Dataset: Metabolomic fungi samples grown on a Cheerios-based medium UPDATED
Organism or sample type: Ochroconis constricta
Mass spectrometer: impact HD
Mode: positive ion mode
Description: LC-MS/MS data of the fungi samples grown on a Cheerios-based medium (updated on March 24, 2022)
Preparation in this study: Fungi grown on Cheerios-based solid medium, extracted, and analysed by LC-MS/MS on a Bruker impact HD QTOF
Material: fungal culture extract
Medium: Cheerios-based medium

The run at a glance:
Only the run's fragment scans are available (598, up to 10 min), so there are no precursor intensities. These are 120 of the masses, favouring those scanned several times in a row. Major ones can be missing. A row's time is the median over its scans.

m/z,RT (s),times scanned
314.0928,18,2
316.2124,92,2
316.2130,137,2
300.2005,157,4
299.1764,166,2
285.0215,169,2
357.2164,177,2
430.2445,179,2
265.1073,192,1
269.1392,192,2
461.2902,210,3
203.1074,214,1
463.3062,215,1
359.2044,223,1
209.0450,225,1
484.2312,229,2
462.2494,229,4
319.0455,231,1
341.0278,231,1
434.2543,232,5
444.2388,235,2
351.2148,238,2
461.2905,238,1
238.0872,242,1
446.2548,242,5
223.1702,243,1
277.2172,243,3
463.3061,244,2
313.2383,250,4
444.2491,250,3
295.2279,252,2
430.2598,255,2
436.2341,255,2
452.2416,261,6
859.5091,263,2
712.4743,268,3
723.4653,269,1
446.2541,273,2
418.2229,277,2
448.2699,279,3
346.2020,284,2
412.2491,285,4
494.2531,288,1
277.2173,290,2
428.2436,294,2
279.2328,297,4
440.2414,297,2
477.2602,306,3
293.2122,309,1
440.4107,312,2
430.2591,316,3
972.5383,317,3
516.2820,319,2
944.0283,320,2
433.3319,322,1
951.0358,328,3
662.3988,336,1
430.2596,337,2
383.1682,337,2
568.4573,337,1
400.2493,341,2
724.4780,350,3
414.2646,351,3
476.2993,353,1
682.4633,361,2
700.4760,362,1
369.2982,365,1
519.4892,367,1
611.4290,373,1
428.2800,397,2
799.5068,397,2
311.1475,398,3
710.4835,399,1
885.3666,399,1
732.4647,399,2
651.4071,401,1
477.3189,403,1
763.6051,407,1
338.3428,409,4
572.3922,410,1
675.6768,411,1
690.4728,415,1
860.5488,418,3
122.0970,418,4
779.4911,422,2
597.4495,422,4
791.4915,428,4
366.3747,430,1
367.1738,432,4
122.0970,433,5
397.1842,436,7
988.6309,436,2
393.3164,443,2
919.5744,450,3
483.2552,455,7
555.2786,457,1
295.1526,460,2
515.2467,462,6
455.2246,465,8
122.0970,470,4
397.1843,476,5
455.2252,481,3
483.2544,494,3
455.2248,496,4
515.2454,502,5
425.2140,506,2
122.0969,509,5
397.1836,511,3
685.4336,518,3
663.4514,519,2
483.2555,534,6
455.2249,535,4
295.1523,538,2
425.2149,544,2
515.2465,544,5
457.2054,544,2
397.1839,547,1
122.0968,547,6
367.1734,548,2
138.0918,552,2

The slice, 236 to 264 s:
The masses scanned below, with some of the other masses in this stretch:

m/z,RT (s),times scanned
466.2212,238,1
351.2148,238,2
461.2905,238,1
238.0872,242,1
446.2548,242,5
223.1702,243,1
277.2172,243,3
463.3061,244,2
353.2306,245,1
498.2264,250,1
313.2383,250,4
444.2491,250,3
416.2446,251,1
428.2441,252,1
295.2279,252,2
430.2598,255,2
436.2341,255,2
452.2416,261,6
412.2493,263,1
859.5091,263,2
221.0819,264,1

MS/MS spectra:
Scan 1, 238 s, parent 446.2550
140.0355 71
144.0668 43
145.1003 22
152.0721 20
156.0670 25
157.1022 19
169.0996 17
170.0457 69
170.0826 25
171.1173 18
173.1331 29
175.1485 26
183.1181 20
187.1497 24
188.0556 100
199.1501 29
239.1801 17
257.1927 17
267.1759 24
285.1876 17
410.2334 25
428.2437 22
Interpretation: The ion is C25H36NO6+. Confidence 0.97.
Peak assignments: m/z 140.0355 C6H6NO3+ | m/z 144.0668 C6H10NO3+ | m/z 152.0721 C8H10NO2+ | m/z 156.0670 C7H10NO3+ | m/z 157.1022 C12H13+ | m/z 170.0457 C7H8NO4+ | m/z 170.0826 C8H12NO3+ | m/z 171.1173 C13H15+ | m/z 173.1331 C13H17+ | m/z 175.1485 C13H19+ | m/z 183.1181 C14H15+ | m/z 187.1497 C14H19+ | m/z 188.0556 C7H10NO5+ | m/z 199.1501 C15H19+ | m/z 239.1801 C18H23+ | m/z 267.1759 C19H23O+ | m/z 285.1876 C19H25O2+ | m/z 410.2334 C25H32NO4+ (loss of 2 H2O)

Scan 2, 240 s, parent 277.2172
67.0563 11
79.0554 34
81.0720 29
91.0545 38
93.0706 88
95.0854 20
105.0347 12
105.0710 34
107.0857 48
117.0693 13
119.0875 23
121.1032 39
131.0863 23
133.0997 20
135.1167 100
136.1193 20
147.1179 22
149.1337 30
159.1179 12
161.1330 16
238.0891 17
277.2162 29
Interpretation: The ion is C18H29O2+. Confidence 1.00.
Peak assignments: m/z 79.0554 C6H7+ | m/z 91.0545 C7H7+ | m/z 93.0706 C7H9+ | m/z 95.0854 C7H11+ | m/z 105.0347 C7H5O+ | m/z 105.0710 C8H9+ | m/z 107.0857 C8H11+ | m/z 131.0863 C10H11+ | m/z 135.1167 C10H15+ | m/z 147.1179 C11H15+ | m/z 149.1337 C11H17+ | m/z 159.1179 C12H15+ | m/z 161.1330 C12H17+ | m/z 277.2162 C18H29O2+ (precursor)

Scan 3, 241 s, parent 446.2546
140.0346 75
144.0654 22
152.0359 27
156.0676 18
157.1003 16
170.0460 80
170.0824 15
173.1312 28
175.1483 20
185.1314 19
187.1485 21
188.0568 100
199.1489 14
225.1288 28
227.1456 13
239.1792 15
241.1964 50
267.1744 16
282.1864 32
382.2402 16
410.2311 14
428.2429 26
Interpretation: C25H36NO6+; most likely C25H35NO6 as [M+H]+. No structure assigned. Confidence 0.87.
Peak assignments: m/z 140.0346 C6H6NO3+ | m/z 144.0654 C6H10NO3+ | m/z 152.0359 C7H6NO3+ | m/z 170.0460 C7H8NO4+ | m/z 170.0824 C8H12NO3+ | m/z 175.1483 C13H19+ | m/z 187.1485 C14H19+ | m/z 188.0568 C7H10NO5+ | m/z 199.1489 C15H19+ | m/z 225.1288 C16H17O+ | m/z 241.1964 C18H25+ | m/z 282.1864 C19H24NO+ | m/z 382.2402 C24H32NO3+ (loss of CH2O2 + H2O)

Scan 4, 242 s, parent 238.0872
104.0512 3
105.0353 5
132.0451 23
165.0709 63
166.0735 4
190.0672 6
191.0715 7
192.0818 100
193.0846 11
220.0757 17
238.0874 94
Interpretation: Ion formula probably C15H12NO2+. This ion alone may not settle the call. Confidence 0.63.
Peak assignments: m/z 132.0451 C8H6NO+ | m/z 165.0709 C13H9+ (loss of C2H3NO2) | m/z 190.0672 C14H8N+ (loss of CH4O2) | m/z 192.0818 C14H10N+ (loss of CH2O2) | m/z 238.0874 C15H12NO2+ (precursor)

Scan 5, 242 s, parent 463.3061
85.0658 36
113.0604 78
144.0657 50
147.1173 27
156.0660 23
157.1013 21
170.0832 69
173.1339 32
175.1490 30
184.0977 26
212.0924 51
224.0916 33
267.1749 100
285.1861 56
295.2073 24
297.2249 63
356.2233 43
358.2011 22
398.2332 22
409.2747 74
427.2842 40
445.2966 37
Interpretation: Ion formula probably C27H43O6+.

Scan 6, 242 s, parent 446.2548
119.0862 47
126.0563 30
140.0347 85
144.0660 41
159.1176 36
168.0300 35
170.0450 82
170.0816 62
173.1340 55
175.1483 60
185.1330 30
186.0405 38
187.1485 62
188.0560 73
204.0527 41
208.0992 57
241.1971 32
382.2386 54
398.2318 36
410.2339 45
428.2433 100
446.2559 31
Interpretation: C25H36NO6+; most likely C25H35NO6 as [M+H]+. No structure assigned. Confidence 0.92.
Peak assignments: m/z 119.0862 C9H11+ | m/z 126.0563 C6H8NO2+ | m/z 140.0347 C6H6NO3+ | m/z 144.0660 C6H10NO3+ | m/z 159.1176 C12H15+ | m/z 168.0300 C7H6NO4+ | m/z 170.0450 C7H8NO4+ | m/z 170.0816 C8H12NO3+ | m/z 173.1340 C13H17+ | m/z 175.1483 C13H19+ | m/z 185.1330 C14H17+ | m/z 186.0405 C7H8NO5+ | m/z 187.1485 C14H19+ | m/z 188.0560 C7H10NO5+ | m/z 241.1971 C18H25+ | m/z 382.2386 C24H32NO3+ (loss of CH2O2 + H2O) | m/z 410.2339 C25H32NO4+ (loss of 2 H2O) | m/z 446.2559 C25H36NO6+ (precursor)
Candidates for C25H35NO6 [M+H]+, with the chance of each: CC=C(C)C1C=CC2CC(C)CC(C)C2C1C(O)=C1C(=O)NC(CC(C)(O)C(=O)O)C1=O 7% | Neopestalotin D, CC=CC1C(C)=CC2CC(COC(C)=O)CCC2C1(C)C(O)=C1C(=O)NC(C(C)O)C1=O 4% | something else 89%

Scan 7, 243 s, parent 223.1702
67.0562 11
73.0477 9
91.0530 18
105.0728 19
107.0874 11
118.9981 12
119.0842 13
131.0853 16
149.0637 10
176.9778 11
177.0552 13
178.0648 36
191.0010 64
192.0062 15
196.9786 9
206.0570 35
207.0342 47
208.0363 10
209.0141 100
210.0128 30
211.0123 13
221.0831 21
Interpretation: The ion is C14H23O2+. This scan alone may not settle the call. Much of the strong signal is not assigned to this ion.

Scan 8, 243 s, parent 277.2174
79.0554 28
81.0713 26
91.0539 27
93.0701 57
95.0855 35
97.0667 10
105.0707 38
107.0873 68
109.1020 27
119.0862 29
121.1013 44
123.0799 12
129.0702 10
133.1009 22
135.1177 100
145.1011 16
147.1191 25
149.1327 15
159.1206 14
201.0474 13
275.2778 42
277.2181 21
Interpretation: The ion is C18H29O2+. Confidence 1.00.
Peak assignments: m/z 79.0554 C6H7+ | m/z 81.0713 C6H9+ | m/z 91.0539 C7H7+ | m/z 93.0701 C7H9+ | m/z 95.0855 C7H11+ | m/z 105.0707 C8H9+ | m/z 109.1020 C8H13+ | m/z 119.0862 C9H11+ | m/z 121.1013 C9H13+ | m/z 129.0702 C10H9+ | m/z 135.1177 C10H15+ | m/z 145.1011 C11H13+ | m/z 149.1327 C11H17+ | m/z 277.2181 C18H29O2+ (precursor)

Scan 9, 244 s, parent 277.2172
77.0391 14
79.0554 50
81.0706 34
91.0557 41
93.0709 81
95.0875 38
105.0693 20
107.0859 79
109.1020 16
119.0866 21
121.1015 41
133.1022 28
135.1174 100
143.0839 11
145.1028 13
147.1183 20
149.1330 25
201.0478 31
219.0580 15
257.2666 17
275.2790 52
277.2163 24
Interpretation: The ion is C18H29O2+. Confidence 1.00.
Peak assignments: m/z 77.0391 C6H5+ | m/z 79.0554 C6H7+ | m/z 81.0706 C6H9+ | m/z 91.0557 C7H7+ | m/z 93.0709 C7H9+ | m/z 107.0859 C8H11+ | m/z 109.1020 C8H13+ | m/z 119.0866 C9H11+ | m/z 121.1015 C9H13+ | m/z 133.1022 C10H13+ | m/z 135.1174 C10H15+ | m/z 145.1028 C11H13+ | m/z 147.1183 C11H15+ | m/z 149.1330 C11H17+ | m/z 277.2163 C18H29O2+ (precursor)

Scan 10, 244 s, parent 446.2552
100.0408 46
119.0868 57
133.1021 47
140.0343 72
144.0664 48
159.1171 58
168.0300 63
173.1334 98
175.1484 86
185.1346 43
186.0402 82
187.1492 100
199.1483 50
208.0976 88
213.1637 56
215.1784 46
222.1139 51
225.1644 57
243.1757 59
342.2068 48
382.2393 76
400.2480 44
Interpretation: [M+H]+ of C25H35NO6; best candidate, uncertain: CC=C(C)C1C=CC2CC(C)CC(C)C2C1C(O)=C1C(=O)NC(CC(C)(O)C(=O)O)C1=O. Confidence 0.54.
Peak assignments: m/z 100.0408 C4H6NO2+ | m/z 119.0868 C9H11+ | m/z 133.1021 C10H13+ | m/z 140.0343 C6H6NO3+ | m/z 144.0664 C6H10NO3+ | m/z 159.1171 C12H15+ | m/z 168.0300 C7H6NO4+ | m/z 173.1334 C13H17+ | m/z 175.1484 C13H19+ | m/z 186.0402 C7H8NO5+ | m/z 187.1492 C14H19+ | m/z 199.1483 C15H19+ | m/z 208.0976 C11H14NO3+ | m/z 222.1139 C12H16NO3+ | m/z 225.1644 C17H21+ | m/z 243.1757 C17H23O+ | m/z 342.2068 C21H28NO3+ | m/z 382.2393 C24H32NO3+ (loss of CH2O2 + H2O)
Candidates for C25H35NO6 [M+H]+, with the chance of each: CC=C(C)C1C=CC2CC(C)CC(C)C2C1C(O)=C1C(=O)NC(CC(C)(O)C(=O)O)C1=O 54% | CC=C(C)C=CC=CCC(C)CC(C)C=CC(=O)C1C(=O)NC(CC(C)(O)C(=O)O)C1=O 12% | Neopestalotin D, CC=CC1C(C)=CC2CC(COC(C)=O)CCC2C1(C)C(O)=C1C(=O)NC(C(C)O)C1=O 8% | something else 26%

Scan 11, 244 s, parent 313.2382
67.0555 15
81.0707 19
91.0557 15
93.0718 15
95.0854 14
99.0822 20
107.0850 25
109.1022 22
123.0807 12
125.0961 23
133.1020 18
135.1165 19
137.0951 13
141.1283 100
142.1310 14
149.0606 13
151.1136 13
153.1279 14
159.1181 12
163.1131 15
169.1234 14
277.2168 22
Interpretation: The ion is C18H33O4+. Confidence 1.00.
Peak assignments: m/z 67.0555 C5H7+ | m/z 81.0707 C6H9+ | m/z 91.0557 C7H7+ | m/z 95.0854 C7H11+ | m/z 109.1022 C8H13+ | m/z 123.0807 C8H11O+ | m/z 125.0961 C8H13O+ | m/z 133.1020 C10H13+ | m/z 141.1283 C9H17O+ | m/z 149.0606 C9H9O2+ | m/z 153.1279 C10H17O+ | m/z 159.1181 C12H15+ | m/z 163.1131 C11H15O+ | m/z 169.1234 C10H17O2+ | m/z 277.2168 C18H29O2+ (loss of 2 H2O)

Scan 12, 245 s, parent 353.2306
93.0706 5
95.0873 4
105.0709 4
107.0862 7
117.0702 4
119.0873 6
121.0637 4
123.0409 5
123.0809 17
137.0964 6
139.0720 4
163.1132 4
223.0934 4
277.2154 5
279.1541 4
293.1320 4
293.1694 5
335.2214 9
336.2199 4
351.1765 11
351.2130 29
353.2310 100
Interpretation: Ion formula probably C18H34NaO5+. This ion alone may not settle the call.

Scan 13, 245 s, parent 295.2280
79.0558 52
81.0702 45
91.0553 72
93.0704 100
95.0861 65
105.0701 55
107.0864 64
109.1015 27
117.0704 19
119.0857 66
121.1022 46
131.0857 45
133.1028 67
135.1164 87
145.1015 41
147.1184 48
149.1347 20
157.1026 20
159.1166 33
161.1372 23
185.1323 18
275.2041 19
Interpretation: The ion is C18H31O3+. Confidence 1.00.
Peak assignments: m/z 81.0702 C6H9+ | m/z 91.0553 C7H7+ | m/z 93.0704 C7H9+ | m/z 95.0861 C7H11+ | m/z 105.0701 C8H9+ | m/z 107.0864 C8H11+ | m/z 109.1015 C8H13+ | m/z 117.0704 C9H9+ | m/z 119.0857 C9H11+ | m/z 121.1022 C9H13+ | m/z 131.0857 C10H11+ | m/z 133.1028 C10H13+ | m/z 145.1015 C11H13+ | m/z 147.1184 C11H15+ | m/z 157.1026 C12H13+

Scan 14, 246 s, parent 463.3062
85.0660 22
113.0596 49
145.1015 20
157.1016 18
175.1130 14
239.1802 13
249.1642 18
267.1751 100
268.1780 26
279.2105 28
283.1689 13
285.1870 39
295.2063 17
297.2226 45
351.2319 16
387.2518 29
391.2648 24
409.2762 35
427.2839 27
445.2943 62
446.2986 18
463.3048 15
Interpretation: C27H43O6+; most likely C27H42O6 as [M+H]+. No structure assigned.

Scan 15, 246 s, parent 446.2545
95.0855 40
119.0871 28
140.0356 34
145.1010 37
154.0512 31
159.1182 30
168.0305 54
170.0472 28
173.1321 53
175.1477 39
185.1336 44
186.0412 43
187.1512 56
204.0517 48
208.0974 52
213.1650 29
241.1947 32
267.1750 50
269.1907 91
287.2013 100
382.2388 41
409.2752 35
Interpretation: Ion formula probably C25H36NO6+. Confidence 0.69.
Peak assignments: m/z 95.0855 C7H11+ | m/z 119.0871 C9H11+ | m/z 145.1010 C11H13+ | m/z 154.0512 C7H8NO3+ | m/z 159.1182 C12H15+ | m/z 168.0305 C7H6NO4+ | m/z 185.1336 C14H17+ | m/z 186.0412 C7H8NO5+ | m/z 204.0517 C7H10NO6+ | m/z 208.0974 C11H14NO3+ | m/z 213.1650 C16H21+ | m/z 267.1750 C19H23O+ | m/z 269.1907 C19H25O+ | m/z 287.2013 C19H27O2+ | m/z 382.2388 C24H32NO3+ (loss of CH2O2 + H2O)

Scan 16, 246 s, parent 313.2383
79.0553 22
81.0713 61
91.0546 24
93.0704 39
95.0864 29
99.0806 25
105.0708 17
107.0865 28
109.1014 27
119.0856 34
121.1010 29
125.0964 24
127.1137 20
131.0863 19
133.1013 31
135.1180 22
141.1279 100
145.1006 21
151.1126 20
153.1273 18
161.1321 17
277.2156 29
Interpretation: The ion is C18H33O4+. Confidence 1.00.
Peak assignments: m/z 79.0553 C6H7+ | m/z 81.0713 C6H9+ | m/z 91.0546 C7H7+ | m/z 93.0704 C7H9+ | m/z 95.0864 C7H11+ | m/z 99.0806 C6H11O+ | m/z 105.0708 C8H9+ | m/z 107.0865 C8H11+ | m/z 109.1014 C8H13+ | m/z 119.0856 C9H11+ | m/z 121.1010 C9H13+ | m/z 125.0964 C8H13O+ | m/z 131.0863 C10H11+ | m/z 133.1013 C10H13+ | m/z 135.1180 C10H15+ | m/z 141.1279 C9H17O+ | m/z 151.1126 C10H15O+ | m/z 153.1273 C10H17O+

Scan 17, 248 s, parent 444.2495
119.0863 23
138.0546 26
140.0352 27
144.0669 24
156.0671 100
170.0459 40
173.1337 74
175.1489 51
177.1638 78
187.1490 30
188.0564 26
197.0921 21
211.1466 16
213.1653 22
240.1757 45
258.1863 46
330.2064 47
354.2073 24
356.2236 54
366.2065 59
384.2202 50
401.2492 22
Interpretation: Low-mass fragments fit 173.1337 C13H17+, 170.0459 C7H8NO4+, 156.0671 C7H10NO3+, 144.0669 C6H10NO3+, 140.0352 C6H6NO3+, 119.0863 C9H11+.

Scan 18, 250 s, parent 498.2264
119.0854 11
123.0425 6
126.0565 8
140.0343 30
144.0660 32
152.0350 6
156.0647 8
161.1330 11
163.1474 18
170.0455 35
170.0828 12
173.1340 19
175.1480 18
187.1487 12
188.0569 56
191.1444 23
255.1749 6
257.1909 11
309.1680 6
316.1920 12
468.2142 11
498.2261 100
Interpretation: Low-mass fragments fit 173.1340 C13H17+, 170.0828 C8H12NO3+, 161.1330 C12H17+, 144.0660 C6H10NO3+.

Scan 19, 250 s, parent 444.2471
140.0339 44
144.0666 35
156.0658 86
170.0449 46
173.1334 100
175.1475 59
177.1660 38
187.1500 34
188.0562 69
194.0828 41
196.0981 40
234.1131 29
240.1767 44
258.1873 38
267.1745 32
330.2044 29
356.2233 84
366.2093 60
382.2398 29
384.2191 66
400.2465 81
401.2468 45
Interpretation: Low-mass fragments fit 173.1334 C13H17+, 144.0666 C6H10NO3+.

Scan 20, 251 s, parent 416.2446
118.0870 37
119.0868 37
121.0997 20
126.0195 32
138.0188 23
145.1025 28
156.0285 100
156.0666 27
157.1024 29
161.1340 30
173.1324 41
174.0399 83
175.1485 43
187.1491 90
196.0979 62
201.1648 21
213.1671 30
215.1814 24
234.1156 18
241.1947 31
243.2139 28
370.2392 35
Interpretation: C24H34NO5+; most likely C24H33NO5 as [M+H]+. No structure assigned. Confidence 0.93.
Peak assignments: m/z 118.0870 C5H12NO2+ | m/z 119.0868 C9H11+ | m/z 126.0195 C5H4NO3+ | m/z 138.0188 C6H4NO3+ | m/z 145.1025 C11H13+ | m/z 156.0666 C7H10NO3+ | m/z 157.1024 C12H13+ | m/z 161.1340 C12H17+ | m/z 174.0399 C6H8NO5+ | m/z 175.1485 C13H19+ | m/z 187.1491 C14H19+ | m/z 196.0979 C10H14NO3+ | m/z 201.1648 C15H21+ | m/z 215.1814 C16H23+ | m/z 370.2392 C23H32NO3+ (loss of CH2O2)

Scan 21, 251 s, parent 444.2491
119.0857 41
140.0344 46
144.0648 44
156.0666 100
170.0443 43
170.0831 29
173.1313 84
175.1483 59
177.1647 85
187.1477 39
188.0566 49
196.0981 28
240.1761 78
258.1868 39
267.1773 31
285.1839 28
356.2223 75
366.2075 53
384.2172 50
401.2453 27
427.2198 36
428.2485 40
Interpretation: Mass differences fit HNCO to 401.2453. Low-mass fragments fit 156.0666 C7H10NO3+, 140.0344 C6H6NO3+, 119.0857 C9H11+.

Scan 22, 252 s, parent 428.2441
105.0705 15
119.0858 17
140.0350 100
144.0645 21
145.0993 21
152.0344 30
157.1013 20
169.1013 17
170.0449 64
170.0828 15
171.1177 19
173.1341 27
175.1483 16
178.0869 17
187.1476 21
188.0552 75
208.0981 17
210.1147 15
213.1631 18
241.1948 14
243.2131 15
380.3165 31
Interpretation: Low-mass fragments fit 173.1341 C13H17+, 171.1177 C13H15+, 170.0828 C8H12NO3+, 140.0350 C6H6NO3+, 119.0858 C9H11+, 105.0705 C8H9+.

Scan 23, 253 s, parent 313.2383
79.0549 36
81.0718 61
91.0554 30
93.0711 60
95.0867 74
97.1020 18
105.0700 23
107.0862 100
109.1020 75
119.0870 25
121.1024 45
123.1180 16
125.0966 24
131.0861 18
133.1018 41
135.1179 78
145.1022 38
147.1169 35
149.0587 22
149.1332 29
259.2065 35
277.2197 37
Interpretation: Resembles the [M+H-H2O]+ spectrum of FA 18:2;O3 (m/z 311.2217); the precursor differs by +H2. That gives C18H33O4+. The formula is firmer than the structure.
Peak assignments: m/z 79.0549 C6H7+ | m/z 91.0554 C7H7+ | m/z 93.0711 C7H9+ | m/z 95.0867 C7H11+ | m/z 97.1020 C7H13+ | m/z 105.0700 C8H9+ | m/z 107.0862 C8H11+ | m/z 109.1020 C8H13+ | m/z 119.0870 C9H11+ | m/z 121.1024 C9H13+ | m/z 123.1180 C9H15+ | m/z 125.0966 C8H13O+ | m/z 131.0861 C10H11+ | m/z 133.1018 C10H13+ | m/z 135.1179 C10H15+ | m/z 145.1022 C11H13+ | m/z 147.1169 C11H15+ | m/z 149.1332 C11H17+ | m/z 259.2065 C18H27O+ (loss of 3 H2O)

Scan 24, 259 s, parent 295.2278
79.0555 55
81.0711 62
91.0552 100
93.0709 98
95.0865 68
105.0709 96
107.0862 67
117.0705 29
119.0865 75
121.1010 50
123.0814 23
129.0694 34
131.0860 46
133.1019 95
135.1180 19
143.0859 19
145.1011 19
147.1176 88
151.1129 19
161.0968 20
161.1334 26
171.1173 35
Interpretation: The ion is C18H31O3+. Confidence 1.00.
Peak assignments: m/z 79.0555 C6H7+ | m/z 81.0711 C6H9+ | m/z 91.0552 C7H7+ | m/z 93.0709 C7H9+ | m/z 95.0865 C7H11+ | m/z 105.0709 C8H9+ | m/z 107.0862 C8H11+ | m/z 117.0705 C9H9+ | m/z 119.0865 C9H11+ | m/z 121.1010 C9H13+ | m/z 123.0814 C8H11O+ | m/z 131.0860 C10H11+ | m/z 133.1019 C10H13+ | m/z 135.1180 C10H15+ | m/z 143.0859 C11H11+ | m/z 145.1011 C11H13+ | m/z 147.1176 C11H15+ | m/z 151.1129 C10H15O+ | m/z 161.0968 C11H13O+ | m/z 161.1334 C12H17+

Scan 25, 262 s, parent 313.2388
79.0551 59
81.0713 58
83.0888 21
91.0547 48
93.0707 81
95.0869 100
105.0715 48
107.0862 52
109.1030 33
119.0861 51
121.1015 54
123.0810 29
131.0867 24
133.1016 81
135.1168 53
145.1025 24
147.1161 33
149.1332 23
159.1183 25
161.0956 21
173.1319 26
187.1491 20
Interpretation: The ion is C18H33O4+. Confidence 1.00.
Peak assignments: m/z 79.0551 C6H7+ | m/z 81.0713 C6H9+ | m/z 91.0547 C7H7+ | m/z 93.0707 C7H9+ | m/z 95.0869 C7H11+ | m/z 107.0862 C8H11+ | m/z 119.0861 C9H11+ | m/z 121.1015 C9H13+ | m/z 123.0810 C8H11O+ | m/z 131.0867 C10H11+ | m/z 133.1016 C10H13+ | m/z 135.1168 C10H15+ | m/z 145.1025 C11H13+ | m/z 149.1332 C11H17+ | m/z 159.1183 C12H15+

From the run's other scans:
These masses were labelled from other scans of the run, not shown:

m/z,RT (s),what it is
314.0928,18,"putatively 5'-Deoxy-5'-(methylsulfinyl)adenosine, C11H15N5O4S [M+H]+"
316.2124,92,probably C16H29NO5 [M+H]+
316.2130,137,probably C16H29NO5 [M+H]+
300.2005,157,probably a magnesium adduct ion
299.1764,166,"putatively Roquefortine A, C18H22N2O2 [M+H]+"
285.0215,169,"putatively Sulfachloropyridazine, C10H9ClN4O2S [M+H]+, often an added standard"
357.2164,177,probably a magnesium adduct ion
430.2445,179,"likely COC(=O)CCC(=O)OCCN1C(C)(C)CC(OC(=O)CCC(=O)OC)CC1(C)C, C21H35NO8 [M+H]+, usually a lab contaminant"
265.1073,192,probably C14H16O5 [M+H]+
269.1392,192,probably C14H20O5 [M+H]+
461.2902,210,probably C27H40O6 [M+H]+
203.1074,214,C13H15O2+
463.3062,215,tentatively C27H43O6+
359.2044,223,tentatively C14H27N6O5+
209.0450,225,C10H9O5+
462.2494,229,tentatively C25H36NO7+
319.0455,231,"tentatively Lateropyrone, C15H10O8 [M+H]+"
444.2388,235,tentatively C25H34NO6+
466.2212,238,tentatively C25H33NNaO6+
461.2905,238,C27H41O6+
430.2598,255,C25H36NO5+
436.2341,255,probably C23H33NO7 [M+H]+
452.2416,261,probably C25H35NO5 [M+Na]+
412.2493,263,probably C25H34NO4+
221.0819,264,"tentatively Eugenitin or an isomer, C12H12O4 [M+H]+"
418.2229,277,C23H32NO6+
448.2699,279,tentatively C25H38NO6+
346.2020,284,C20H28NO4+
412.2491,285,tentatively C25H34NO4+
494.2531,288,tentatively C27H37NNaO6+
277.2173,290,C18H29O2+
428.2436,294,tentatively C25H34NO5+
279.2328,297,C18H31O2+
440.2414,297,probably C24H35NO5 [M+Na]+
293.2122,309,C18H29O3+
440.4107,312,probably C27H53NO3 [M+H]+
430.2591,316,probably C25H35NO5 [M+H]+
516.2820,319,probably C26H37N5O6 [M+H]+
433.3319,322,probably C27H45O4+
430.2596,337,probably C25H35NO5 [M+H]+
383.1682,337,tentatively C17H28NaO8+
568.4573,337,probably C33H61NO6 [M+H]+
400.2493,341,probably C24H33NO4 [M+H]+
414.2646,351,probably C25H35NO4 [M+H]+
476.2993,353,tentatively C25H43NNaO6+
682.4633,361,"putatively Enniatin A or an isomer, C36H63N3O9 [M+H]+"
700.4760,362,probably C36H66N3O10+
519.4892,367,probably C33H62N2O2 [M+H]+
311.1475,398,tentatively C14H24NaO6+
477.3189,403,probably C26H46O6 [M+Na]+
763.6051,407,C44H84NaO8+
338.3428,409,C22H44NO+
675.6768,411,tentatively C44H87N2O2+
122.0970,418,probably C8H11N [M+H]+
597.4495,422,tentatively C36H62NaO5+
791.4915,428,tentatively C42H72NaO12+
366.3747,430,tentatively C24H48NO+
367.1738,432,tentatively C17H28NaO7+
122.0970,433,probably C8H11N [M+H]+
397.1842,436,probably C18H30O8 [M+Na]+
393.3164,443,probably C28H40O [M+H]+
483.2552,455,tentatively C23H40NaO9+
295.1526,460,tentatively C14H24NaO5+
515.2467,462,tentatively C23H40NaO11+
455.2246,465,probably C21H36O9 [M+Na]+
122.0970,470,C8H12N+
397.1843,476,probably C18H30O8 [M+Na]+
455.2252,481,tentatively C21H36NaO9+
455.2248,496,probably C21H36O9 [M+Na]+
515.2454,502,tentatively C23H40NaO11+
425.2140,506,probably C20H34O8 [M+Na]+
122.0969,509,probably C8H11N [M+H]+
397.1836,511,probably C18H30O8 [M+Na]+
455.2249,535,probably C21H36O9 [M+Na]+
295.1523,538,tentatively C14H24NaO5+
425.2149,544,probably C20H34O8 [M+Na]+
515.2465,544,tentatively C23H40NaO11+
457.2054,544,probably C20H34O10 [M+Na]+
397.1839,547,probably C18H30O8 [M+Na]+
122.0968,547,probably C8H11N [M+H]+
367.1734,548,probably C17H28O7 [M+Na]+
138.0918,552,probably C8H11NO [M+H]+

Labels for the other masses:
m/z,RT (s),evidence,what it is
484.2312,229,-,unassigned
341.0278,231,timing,probably [M+Na]+ of the molecule that gives 319.0455 (tentatively Lateropyrone)
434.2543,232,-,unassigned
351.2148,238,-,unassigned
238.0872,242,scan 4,tentatively C15H12NO2+
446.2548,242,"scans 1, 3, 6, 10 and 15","tentatively CC=C(C)C1C=CC2CC(C)CC(C)C2C1C(O)=C1C(=O)NC(CC(C)(O)C(=O)O)C1=O, C25H35NO6 [M+H]+"
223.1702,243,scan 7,probably C14H23O2+ (the spectrum may be mixed)
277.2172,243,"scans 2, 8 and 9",C18H29O2+
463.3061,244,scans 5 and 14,probably C27H42O6 [M+H]+
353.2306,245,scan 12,tentatively C18H34NaO5+
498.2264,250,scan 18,unassigned
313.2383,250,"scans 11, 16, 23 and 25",C18H33O4+
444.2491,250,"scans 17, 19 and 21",unassigned
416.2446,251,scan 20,probably C24H33NO5 [M+H]+
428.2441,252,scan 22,unassigned
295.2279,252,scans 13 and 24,C18H31O3+
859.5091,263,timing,probably [2M+H]+ of the molecule that gives 452.2416 (C25H35NO5)
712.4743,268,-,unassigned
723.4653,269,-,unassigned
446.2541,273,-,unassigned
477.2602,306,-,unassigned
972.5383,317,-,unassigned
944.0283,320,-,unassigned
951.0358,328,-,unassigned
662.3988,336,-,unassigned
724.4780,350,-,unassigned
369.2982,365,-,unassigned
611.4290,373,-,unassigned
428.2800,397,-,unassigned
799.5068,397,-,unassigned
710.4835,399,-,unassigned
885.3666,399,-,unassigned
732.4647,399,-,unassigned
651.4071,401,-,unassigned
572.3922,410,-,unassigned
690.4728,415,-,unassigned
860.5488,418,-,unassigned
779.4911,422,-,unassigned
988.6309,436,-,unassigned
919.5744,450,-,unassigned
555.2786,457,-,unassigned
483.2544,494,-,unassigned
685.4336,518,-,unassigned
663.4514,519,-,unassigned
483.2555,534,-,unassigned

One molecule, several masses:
- At 231 s, 2 masses probably come from one molecule, tentatively Lateropyrone (C15H10O8): 319.0455 [M+H]+ and 341.0278 [M+Na]+.
- At 261 s, 2 masses probably come from one molecule, C25H35NO5: 452.2416 [M+Na]+ and 859.5091 [2M+H]+.